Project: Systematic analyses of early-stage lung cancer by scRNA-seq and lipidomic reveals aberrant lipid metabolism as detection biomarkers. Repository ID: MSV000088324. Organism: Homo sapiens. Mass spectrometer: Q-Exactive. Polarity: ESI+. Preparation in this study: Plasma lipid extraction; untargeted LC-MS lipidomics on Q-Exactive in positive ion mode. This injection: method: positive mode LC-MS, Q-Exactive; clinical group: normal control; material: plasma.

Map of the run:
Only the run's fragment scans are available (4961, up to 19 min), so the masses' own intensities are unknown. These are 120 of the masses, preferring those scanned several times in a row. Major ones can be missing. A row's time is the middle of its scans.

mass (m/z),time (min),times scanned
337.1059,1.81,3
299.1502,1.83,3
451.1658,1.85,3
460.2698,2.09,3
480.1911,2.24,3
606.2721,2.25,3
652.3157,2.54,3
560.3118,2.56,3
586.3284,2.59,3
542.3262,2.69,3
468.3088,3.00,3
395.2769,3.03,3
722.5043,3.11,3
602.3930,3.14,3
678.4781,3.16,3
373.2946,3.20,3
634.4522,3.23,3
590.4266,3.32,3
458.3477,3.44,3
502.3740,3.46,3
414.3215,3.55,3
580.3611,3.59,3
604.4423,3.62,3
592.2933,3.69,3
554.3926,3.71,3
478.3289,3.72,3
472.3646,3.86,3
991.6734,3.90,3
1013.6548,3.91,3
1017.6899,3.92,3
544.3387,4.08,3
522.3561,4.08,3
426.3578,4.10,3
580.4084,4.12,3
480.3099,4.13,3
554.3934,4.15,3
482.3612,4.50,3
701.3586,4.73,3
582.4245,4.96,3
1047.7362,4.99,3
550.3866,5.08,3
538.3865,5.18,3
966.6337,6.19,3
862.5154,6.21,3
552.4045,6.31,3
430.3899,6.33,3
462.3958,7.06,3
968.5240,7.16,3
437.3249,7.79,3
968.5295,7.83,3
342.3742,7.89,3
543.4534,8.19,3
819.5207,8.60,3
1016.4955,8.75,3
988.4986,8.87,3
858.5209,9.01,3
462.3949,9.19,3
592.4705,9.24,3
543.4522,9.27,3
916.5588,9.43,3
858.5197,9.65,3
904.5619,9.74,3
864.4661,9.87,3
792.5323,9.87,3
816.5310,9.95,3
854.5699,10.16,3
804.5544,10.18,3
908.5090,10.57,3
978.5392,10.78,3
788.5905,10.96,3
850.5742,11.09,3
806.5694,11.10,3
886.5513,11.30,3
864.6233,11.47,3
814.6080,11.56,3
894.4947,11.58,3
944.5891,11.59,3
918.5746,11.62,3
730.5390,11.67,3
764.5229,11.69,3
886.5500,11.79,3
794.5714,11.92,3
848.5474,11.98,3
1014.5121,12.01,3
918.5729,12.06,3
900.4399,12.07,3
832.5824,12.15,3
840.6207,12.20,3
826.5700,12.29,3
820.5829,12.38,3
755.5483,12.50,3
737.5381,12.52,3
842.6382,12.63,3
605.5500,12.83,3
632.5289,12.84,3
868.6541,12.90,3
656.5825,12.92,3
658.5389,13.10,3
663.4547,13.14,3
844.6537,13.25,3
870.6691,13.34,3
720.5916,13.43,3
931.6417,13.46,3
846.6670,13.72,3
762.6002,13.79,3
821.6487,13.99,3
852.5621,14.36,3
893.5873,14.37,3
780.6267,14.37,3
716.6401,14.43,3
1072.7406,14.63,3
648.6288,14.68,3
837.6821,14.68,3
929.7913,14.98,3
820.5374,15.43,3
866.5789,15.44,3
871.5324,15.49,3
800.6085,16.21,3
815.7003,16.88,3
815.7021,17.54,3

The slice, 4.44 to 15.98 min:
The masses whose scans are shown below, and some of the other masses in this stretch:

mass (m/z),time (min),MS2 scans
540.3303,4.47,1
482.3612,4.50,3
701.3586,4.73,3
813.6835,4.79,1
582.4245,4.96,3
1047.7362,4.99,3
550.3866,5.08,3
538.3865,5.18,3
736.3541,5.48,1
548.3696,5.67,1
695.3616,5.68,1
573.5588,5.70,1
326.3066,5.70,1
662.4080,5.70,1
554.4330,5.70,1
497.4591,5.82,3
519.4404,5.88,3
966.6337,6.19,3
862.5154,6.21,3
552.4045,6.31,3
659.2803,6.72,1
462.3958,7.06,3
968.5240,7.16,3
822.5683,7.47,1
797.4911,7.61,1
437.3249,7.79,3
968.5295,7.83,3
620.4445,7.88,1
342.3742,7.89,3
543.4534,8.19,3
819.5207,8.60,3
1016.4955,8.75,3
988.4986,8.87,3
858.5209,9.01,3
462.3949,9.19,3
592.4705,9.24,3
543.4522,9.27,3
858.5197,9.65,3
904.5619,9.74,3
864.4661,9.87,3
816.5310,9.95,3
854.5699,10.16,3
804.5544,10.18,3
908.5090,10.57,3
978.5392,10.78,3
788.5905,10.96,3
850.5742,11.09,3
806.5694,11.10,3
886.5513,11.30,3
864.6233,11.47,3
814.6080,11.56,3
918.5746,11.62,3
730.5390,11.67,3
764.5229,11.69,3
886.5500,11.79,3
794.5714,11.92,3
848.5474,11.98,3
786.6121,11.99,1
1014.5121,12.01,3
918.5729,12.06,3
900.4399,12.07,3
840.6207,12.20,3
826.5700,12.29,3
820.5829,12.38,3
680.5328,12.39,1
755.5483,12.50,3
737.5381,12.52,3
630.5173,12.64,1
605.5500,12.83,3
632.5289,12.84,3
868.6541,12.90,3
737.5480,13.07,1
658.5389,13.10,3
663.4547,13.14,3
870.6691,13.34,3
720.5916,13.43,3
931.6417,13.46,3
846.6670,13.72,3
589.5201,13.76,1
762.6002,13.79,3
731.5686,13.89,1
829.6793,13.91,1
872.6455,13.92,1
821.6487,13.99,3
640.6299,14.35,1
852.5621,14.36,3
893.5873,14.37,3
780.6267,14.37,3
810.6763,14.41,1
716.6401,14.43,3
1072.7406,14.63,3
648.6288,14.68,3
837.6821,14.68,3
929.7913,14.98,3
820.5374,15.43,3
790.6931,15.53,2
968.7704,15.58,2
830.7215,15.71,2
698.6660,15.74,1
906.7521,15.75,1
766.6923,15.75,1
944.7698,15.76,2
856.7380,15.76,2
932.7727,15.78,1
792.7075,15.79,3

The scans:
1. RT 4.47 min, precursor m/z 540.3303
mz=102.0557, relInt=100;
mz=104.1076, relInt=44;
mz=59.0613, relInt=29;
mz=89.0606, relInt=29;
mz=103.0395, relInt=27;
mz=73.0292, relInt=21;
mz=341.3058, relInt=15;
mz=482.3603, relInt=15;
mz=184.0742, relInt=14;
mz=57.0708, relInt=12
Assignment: By mass alone: 104.1076 C5H14NO+, 103.0395 C4H7O3+, 102.0557 C4H8NO2+, 89.0606 C4H9O2+, 73.0292 C3H5O2+, 59.0613 C2H7N2+, 57.0708 C4H9+. No formula scored well. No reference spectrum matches.

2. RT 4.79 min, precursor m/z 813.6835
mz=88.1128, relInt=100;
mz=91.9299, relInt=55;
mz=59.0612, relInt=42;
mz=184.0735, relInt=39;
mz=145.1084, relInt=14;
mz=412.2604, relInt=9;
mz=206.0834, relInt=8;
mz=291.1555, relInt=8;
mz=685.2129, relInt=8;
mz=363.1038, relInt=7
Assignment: Ion C47H94N2O6P+, likely [M+H]+ of C47H93N2O6P; structure open. Class: Sphingolipids.
Assigned peaks:
  59.0612: C2H7N2+
  88.1128: C5H14N+
  206.0834: C11H12NO3+

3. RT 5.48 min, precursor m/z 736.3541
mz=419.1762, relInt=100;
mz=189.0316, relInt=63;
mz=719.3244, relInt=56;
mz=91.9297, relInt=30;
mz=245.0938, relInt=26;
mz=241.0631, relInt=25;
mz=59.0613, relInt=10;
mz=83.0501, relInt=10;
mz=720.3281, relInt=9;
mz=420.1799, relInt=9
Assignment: By mass alone: 59.0613 C2H7N2+. No formula scored well. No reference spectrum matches.

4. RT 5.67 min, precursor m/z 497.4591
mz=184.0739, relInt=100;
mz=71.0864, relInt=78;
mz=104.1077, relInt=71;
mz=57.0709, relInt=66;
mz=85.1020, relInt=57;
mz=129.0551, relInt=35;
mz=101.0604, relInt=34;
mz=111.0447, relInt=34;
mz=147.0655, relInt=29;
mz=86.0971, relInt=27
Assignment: By mass alone: 104.1077 C5H14NO+, 86.0971 C5H12N+, 85.1020 C6H13+, 71.0864 C5H11+, 57.0709 C4H9+. No formula scored well. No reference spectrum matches.

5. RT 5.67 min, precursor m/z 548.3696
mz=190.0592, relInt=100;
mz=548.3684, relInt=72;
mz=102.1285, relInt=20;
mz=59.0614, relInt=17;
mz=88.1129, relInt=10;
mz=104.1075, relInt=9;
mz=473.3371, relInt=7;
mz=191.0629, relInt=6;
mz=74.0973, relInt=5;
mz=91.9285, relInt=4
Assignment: By mass alone: 104.1075 C5H14NO+, 102.1285 C6H16N+, 88.1129 C5H14N+, 74.0973 C4H12N+, 59.0614 C2H7N2+. Ranked ion formulas (unconfirmed): C30H50N3O6+, score 0.18. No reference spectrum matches.

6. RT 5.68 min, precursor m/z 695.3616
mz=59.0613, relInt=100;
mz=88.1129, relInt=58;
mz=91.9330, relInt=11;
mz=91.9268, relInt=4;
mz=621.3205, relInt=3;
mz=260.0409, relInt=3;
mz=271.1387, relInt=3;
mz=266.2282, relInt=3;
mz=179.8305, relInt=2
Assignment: By mass alone: 88.1129 C5H14N+, 59.0613 C2H7N2+. No formula scored well. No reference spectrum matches.

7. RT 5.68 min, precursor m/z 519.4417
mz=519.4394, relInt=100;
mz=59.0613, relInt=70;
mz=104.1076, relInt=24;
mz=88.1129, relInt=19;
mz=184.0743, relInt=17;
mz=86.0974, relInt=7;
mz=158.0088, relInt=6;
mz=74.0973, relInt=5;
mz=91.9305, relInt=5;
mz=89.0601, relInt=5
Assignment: Composition C31H60NaO4+; not identified further. Another ion of the same compound would help confirm this.

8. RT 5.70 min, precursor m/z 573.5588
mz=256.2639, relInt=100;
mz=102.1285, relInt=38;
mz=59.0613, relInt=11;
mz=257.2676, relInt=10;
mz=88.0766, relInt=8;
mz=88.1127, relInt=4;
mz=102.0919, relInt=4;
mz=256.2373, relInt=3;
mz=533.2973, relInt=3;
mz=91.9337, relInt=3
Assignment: By mass alone: 102.1285 C6H16N+, 88.0766 C4H10NO+, 59.0613 C2H7N2+. Ranked ion formulas (unconfirmed): C34H73N2O4+, score 0.49. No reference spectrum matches.

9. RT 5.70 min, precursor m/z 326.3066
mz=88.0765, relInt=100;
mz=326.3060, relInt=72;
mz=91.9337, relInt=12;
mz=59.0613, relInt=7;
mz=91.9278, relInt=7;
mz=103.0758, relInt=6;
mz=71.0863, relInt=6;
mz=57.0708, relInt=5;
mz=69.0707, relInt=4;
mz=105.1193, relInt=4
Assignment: Ion C20H40NO2+, likely [M+H]+ of C20H39NO2; structure open.
Assigned peaks:
  57.0708: C4H9+
  69.0707: C5H9+
  71.0863: C5H11+
  88.0765: C4H10NO+
  103.0758: C5H11O2+
  326.3060: precursor
Ranked candidates for C20H39NO2 [M+H]+:
  44% 1-morpholin-4-ylhexadecan-1-one, CCCCCCCCCCCCCCCC(=O)N1CCOCC1
  56% other

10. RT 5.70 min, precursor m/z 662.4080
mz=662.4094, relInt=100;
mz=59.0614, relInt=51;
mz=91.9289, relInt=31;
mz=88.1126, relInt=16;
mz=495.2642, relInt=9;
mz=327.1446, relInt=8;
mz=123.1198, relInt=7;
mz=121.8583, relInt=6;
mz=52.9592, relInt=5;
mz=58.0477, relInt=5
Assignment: By mass alone: 88.1126 C5H14N+, 59.0614 C2H7N2+. No formula scored well. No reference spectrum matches.

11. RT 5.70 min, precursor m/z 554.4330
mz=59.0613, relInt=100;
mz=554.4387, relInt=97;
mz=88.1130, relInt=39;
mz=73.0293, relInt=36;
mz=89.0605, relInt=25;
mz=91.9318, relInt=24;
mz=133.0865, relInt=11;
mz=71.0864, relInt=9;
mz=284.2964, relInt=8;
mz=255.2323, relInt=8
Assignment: By mass alone: 89.0605 C4H9O2+, 88.1130 C5H14N+, 73.0293 C3H5O2+, 71.0864 C5H11+, 59.0613 C2H7N2+. No formula scored well. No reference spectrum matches.

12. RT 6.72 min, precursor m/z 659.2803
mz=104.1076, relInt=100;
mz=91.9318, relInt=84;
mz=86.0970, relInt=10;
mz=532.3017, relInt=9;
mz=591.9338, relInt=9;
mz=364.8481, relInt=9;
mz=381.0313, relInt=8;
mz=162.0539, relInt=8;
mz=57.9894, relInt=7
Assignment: By mass alone: 104.1076 C5H14NO+, 86.0970 C5H12N+. No formula scored well. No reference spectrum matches.

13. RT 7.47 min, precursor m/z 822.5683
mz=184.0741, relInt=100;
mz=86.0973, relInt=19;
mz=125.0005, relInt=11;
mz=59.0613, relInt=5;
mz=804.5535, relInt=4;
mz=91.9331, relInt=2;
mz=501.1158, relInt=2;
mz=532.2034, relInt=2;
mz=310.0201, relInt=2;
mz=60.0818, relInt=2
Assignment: Ion C46H81NO9P+, likely [M+H]+ of C46H80NO9P; structure open. Class: Glycerophospholipids.
Assigned peaks:
  86.0973: C5H12N+
  125.0005: C2H6O4P+

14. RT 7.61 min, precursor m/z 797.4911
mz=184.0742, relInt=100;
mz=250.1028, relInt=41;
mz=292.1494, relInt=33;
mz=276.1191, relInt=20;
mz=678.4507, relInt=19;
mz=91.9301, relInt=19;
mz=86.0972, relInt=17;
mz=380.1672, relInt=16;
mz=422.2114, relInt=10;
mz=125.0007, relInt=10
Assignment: By mass alone: 86.0972 C5H12N+. No formula scored well. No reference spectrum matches.

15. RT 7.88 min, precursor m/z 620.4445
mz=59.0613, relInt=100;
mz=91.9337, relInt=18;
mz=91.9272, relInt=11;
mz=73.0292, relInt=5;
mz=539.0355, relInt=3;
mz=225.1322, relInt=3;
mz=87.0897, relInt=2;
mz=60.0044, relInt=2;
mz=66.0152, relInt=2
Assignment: By mass alone: 73.0292 C3H5O2+, 59.0613 C2H7N2+. No formula scored well. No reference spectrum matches.

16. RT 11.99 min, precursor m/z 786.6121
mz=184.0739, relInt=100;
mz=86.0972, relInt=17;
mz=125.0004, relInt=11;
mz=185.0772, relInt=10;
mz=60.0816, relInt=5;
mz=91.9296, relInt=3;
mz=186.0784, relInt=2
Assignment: By mass alone: 86.0972 C5H12N+, 60.0816 C3H10N+. No formula scored well. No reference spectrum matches.

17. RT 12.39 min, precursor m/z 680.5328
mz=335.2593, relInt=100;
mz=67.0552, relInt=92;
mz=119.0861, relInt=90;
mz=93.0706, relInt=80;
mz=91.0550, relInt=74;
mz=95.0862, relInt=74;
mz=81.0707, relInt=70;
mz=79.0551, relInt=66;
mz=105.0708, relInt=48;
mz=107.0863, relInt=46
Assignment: By mass alone: 119.0861 C9H11+, 107.0863 C8H11+, 105.0708 C8H9+, 95.0862 C7H11+, 93.0706 C7H9+, 91.0550 C7H7+, 81.0707 C6H9+, 79.0551 C6H7+, 67.0552 C5H7+. Ranked ion formulas (unconfirmed): C36H74NO10+, score 0.13. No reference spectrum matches.

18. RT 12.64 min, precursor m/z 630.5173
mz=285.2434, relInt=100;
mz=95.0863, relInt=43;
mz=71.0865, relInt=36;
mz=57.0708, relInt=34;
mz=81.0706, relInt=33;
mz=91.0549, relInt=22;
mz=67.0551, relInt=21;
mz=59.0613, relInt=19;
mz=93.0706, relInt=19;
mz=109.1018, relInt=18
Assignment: By mass alone: 109.1018 C8H13+, 95.0863 C7H11+, 93.0706 C7H9+, 91.0549 C7H7+, 81.0706 C6H9+, 71.0865 C5H11+, 67.0551 C5H7+, 59.0613 C2H7N2+, 57.0708 C4H9+. No formula scored well. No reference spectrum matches.

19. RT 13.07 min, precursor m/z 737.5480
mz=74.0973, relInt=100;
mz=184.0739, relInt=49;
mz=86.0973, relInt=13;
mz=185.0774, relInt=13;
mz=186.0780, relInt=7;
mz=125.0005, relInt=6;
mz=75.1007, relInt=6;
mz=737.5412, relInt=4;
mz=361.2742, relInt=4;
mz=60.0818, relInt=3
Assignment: By mass alone: 86.0973 C5H12N+, 74.0973 C4H12N+. No formula scored well. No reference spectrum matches.

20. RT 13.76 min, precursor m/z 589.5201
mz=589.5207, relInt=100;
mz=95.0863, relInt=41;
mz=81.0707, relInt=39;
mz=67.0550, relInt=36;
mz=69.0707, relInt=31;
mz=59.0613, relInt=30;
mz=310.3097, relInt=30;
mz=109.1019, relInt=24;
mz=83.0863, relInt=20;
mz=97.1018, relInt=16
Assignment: Ion C38H69O4+, likely [M+H-H2O]+ of C38H70O5; structure open. Class: Glycerolipids.
Assigned peaks:
  67.0550: C5H7+
  69.0707: C5H9+
  81.0707: C6H9+
  83.0863: C6H11+
  95.0863: C7H11+
  97.1018: C7H13+
  109.1019: C8H13+
  589.5207: precursor

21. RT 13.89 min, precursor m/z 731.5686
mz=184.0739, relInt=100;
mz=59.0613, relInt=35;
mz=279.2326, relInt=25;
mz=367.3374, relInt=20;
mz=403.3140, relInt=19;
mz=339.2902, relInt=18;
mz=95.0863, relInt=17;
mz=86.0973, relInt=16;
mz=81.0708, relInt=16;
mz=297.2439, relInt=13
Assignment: Probably SM 35:2;O3, C40H79N2O7P, as [M+H]+. This scan alone may not settle the call.
Assigned peaks:
  59.0613: C2H7N2+
  81.0708: C6H9+
  86.0973: C5H12N+
  95.0863: C7H11+
  279.2326: C18H31O2+
  297.2439: C18H33O3+
  339.2902: C21H39O3+
  367.3374: C27H43+
  403.3140: C21H44N2O3P+

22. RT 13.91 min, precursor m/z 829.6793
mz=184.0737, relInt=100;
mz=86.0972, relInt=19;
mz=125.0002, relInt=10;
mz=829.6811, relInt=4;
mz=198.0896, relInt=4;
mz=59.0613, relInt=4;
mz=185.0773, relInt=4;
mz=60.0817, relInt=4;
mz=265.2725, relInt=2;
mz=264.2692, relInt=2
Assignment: Ion formula probably C47H94N2O7P+.
Assigned peaks:
  86.0972: C5H12N+
  125.0002: C2H6O4P+
  198.0896: C6H17NO4P+
  829.6811: precursor

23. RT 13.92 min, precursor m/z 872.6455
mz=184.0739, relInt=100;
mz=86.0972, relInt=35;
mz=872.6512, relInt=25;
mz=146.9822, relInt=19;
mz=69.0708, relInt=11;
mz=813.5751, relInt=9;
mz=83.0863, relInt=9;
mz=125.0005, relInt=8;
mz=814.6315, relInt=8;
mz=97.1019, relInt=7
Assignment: Ion formula probably C50H92NNaO7P+. Another ion of the same compound would help confirm this.
Assigned peaks:
  69.0708: C5H9+
  83.0863: C6H11+
  86.0972: C5H12N+
  97.1019: C7H13+
  146.9822: C2H5NaO4P+
  872.6512: precursor

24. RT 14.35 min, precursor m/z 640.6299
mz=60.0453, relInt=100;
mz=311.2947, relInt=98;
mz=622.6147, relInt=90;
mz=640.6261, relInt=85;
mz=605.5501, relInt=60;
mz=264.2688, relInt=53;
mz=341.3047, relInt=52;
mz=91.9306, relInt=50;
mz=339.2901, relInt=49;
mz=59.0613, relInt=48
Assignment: Ion C40H82NO4+, likely [M+H]+ of C40H81NO4; structure open. Class: Sphingolipids.
Assigned peaks:
  60.0453: C2H6NO+
  264.2688: C18H34N+
  311.2947: C20H39O2+
  339.2901: C21H39O3+
  341.3047: C21H41O3+
  622.6147: C40H80NO3+
  640.6261: precursor

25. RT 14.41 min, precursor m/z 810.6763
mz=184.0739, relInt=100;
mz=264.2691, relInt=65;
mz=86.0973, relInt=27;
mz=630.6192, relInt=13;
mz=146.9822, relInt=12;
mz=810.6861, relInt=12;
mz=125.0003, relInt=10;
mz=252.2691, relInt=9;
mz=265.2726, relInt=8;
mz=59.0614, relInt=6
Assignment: Precursor loses C6H12O6 to 630.6192. By mass alone: 86.0973 C5H12N+, 59.0614 C2H7N2+. No formula scored well. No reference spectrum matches.

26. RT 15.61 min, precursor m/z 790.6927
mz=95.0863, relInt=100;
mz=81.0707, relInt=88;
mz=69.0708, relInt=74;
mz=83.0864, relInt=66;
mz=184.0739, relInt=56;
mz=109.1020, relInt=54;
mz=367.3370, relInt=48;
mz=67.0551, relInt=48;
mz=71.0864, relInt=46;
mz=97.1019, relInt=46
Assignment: Level 4: C49H92NO6+.
Assigned peaks:
  67.0551: C5H7+
  69.0708: C5H9+
  71.0864: C5H11+
  81.0707: C6H9+
  83.0864: C6H11+
  95.0863: C7H11+
  97.1019: C7H13+
  109.1020: C8H13+
  367.3370: C27H43+

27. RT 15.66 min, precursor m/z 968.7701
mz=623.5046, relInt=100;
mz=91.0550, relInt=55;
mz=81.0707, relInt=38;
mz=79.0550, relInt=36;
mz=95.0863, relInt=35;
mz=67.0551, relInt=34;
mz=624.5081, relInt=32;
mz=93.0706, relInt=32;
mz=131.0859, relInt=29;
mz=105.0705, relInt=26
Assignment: triacylglycerol; TG 60:12; C63H98O6; [M+NH4]+. Sum composition; the individual chains are not resolved.
Assigned peaks:
  67.0551: C5H7+
  79.0550: C6H7+
  81.0707: C6H9+
  91.0550: C7H7+
  93.0706: C7H9+
  95.0863: C7H11+
  105.0705: C8H9+
  131.0859: C10H11+
  623.5046: C41H67O4+

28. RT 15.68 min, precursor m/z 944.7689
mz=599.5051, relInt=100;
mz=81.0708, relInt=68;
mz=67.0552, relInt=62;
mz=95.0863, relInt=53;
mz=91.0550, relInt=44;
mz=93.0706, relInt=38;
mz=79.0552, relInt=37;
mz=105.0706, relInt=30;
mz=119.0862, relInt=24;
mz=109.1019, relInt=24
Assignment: Level 3: TG 58:10 | C61H98O6 | [M+NH4]+.
Assigned peaks:
  67.0552: C5H7+
  79.0552: C6H7+
  81.0708: C6H9+
  91.0550: C7H7+
  93.0706: C7H9+
  95.0863: C7H11+
  105.0706: C8H9+
  109.1019: C8H13+
  119.0862: C9H11+
  599.5051: C39H67O4+

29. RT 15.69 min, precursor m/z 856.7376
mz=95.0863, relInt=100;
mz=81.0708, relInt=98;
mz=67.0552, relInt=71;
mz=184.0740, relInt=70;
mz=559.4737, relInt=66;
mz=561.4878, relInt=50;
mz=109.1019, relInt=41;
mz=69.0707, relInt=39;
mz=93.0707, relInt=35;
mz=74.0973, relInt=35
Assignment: The ion is best explained as C54H98NO6+.
Assigned peaks:
  67.0552: C5H7+
  69.0707: C5H9+
  74.0973: C4H12N+
  81.0708: C6H9+
  93.0707: C7H9+
  95.0863: C7H11+
  109.1019: C8H13+
  559.4737: C36H63O4+
  561.4878: C36H65O4+

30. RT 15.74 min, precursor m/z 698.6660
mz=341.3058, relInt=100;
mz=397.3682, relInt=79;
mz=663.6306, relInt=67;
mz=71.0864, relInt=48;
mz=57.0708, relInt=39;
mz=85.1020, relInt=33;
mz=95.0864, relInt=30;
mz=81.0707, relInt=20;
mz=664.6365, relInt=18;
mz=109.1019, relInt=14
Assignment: diacylglycerol; DG 18:0_22:0; C43H84O5; [M+NH4]+.
Assigned peaks:
  57.0708: C4H9+
  71.0864: C5H11+
  81.0707: C6H9+
  85.1020: C6H13+
  95.0864: C7H11+
  109.1019: C8H13+
  341.3058: C21H41O3+
  397.3682: C25H49O3+
  663.6306: C43H83O4+

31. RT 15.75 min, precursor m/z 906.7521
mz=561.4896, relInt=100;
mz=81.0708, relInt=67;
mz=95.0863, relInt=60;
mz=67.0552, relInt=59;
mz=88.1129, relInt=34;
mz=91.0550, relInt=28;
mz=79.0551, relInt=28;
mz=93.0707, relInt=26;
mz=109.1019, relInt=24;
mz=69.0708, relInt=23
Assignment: Composition C58H100NO6+; not identified further. Class: Glycerolipids.
Assigned peaks:
  67.0552: C5H7+
  69.0708: C5H9+
  79.0551: C6H7+
  81.0708: C6H9+
  91.0550: C7H7+
  93.0707: C7H9+
  95.0863: C7H11+
  109.1019: C8H13+
  561.4896: C36H65O4+

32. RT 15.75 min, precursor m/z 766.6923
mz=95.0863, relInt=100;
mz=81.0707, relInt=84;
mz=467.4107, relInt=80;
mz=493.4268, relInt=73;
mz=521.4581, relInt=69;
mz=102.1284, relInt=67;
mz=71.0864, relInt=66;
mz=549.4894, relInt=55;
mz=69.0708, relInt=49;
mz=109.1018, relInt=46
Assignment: Composition C47H92NO6+; not identified further. Class: Glycerolipids.
Assigned peaks:
  69.0708: C5H9+
  71.0864: C5H11+
  81.0707: C6H9+
  95.0863: C7H11+
  109.1018: C8H13+
  467.4107: C29H55O4+
  493.4268: C31H57O4+
  521.4581: C33H61O4+
  549.4894: C35H65O4+

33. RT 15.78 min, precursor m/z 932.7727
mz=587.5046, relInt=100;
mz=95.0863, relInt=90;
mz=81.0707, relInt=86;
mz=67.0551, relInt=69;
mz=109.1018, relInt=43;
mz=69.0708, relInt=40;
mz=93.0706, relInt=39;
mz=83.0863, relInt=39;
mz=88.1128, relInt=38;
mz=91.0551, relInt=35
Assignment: Composition C60H102NO6+; not identified further. Class: Glycerolipids.
Assigned peaks:
  67.0551: C5H7+
  69.0708: C5H9+
  81.0707: C6H9+
  83.0863: C6H11+
  91.0551: C7H7+
  93.0706: C7H9+
  95.0863: C7H11+
  109.1018: C8H13+
  587.5046: C38H67O4+

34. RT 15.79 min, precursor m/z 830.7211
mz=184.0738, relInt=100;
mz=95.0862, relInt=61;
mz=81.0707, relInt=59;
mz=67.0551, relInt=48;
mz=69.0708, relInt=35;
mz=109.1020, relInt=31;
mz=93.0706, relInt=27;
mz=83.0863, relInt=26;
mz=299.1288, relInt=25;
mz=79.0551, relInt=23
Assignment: Level 4: C52H96NO6+.
Assigned peaks:
  67.0551: C5H7+
  69.0708: C5H9+
  79.0551: C6H7+
  81.0707: C6H9+
  83.0863: C6H11+
  93.0706: C7H9+
  95.0862: C7H11+
  109.1020: C8H13+
  299.1288: C18H19O4+

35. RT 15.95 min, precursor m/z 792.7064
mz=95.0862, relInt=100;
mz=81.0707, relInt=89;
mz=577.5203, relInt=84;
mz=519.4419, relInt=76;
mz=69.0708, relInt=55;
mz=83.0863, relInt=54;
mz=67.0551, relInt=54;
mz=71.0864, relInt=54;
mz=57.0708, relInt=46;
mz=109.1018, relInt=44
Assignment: Level 3: TG 46:2 | C49H90O6 | [M+NH4]+.
Assigned peaks:
  57.0708: C4H9+
  67.0551: C5H7+
  69.0708: C5H9+
  71.0864: C5H11+
  81.0707: C6H9+
  83.0863: C6H11+
  95.0862: C7H11+
  109.1018: C8H13+
  519.4419: C33H59O4+
  577.5203: C37H69O4+

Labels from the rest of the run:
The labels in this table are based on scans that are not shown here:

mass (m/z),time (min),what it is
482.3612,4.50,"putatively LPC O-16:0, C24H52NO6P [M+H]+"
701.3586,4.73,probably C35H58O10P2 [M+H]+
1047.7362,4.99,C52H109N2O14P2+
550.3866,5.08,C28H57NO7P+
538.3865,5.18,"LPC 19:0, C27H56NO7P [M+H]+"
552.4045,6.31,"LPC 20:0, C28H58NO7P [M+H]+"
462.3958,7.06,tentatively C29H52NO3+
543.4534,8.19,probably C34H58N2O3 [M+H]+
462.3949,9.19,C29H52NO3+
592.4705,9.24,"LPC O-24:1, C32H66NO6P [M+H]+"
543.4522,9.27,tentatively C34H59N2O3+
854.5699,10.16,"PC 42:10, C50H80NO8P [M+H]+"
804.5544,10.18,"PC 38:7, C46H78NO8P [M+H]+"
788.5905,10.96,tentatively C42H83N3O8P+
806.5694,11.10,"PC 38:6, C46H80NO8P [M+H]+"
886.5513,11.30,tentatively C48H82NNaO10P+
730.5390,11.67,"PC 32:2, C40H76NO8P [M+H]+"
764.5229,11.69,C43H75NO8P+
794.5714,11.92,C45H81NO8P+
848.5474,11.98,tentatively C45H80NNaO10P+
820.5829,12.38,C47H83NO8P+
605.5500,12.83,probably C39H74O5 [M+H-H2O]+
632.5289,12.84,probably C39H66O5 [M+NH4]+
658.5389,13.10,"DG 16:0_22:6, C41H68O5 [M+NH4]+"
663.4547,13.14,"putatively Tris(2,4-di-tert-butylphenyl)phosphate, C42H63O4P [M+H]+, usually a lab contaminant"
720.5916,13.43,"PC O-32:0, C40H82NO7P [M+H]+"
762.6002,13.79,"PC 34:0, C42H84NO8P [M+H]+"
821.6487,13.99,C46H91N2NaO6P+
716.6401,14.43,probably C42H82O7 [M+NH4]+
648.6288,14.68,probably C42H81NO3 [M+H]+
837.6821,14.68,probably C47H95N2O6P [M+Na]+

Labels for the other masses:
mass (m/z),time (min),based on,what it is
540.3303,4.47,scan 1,no label
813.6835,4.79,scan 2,probably C47H93N2O6P [M+H]+
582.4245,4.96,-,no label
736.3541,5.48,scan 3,no label
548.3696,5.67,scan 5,no label
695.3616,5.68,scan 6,no label
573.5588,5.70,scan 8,no label
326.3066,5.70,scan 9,probably C20H39NO2 [M+H]+
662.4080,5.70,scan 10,no label
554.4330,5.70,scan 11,no label
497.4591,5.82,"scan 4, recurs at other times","no label (perhaps background, or a peak's tail)"
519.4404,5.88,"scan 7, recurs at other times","probably C31H60NaO4+ (perhaps background, or a peak's tail)"
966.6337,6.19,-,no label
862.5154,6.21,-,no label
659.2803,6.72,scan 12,no label
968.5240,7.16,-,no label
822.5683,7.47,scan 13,probably C46H80NO9P [M+H]+
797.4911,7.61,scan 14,no label
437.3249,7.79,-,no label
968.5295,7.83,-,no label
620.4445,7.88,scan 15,no label
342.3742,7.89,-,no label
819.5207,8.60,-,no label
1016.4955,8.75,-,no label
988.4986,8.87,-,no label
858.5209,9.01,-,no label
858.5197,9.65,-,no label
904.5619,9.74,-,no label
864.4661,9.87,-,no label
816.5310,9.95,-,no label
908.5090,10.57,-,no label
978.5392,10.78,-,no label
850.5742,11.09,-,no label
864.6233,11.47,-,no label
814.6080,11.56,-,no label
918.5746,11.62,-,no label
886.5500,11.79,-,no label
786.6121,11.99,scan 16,no label
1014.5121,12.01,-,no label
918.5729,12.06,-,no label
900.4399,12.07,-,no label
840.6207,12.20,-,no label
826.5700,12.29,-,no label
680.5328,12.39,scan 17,no label
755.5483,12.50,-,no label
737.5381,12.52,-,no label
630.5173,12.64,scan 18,no label
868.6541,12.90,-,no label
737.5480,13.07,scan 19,no label
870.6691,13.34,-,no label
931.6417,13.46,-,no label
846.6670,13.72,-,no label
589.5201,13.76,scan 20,probably C38H70O5 [M+H-H2O]+
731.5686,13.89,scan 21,"likely SM 35:2;O3, C40H79N2O7P [M+H]+"
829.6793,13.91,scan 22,tentatively C47H94N2O7P+
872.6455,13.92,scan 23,tentatively C50H92NNaO7P+
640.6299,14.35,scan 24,probably C40H81NO4 [M+H]+
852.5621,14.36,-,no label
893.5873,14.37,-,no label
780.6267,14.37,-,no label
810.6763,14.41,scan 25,no label
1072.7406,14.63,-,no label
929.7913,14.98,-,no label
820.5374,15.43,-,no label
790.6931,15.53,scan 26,C49H92NO6+
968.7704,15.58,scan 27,"TG 60:12, C63H98O6 [M+NH4]+"
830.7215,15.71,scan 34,C52H96NO6+
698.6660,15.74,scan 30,"DG 18:0_22:0, C43H84O5 [M+NH4]+"
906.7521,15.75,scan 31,C58H100NO6+
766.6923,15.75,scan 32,C47H92NO6+
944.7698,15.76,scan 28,"TG 58:10, C61H98O6 [M+NH4]+"
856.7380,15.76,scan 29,C54H98NO6+
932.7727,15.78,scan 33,C60H102NO6+
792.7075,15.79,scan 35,"TG 46:2, C49H90O6 [M+NH4]+"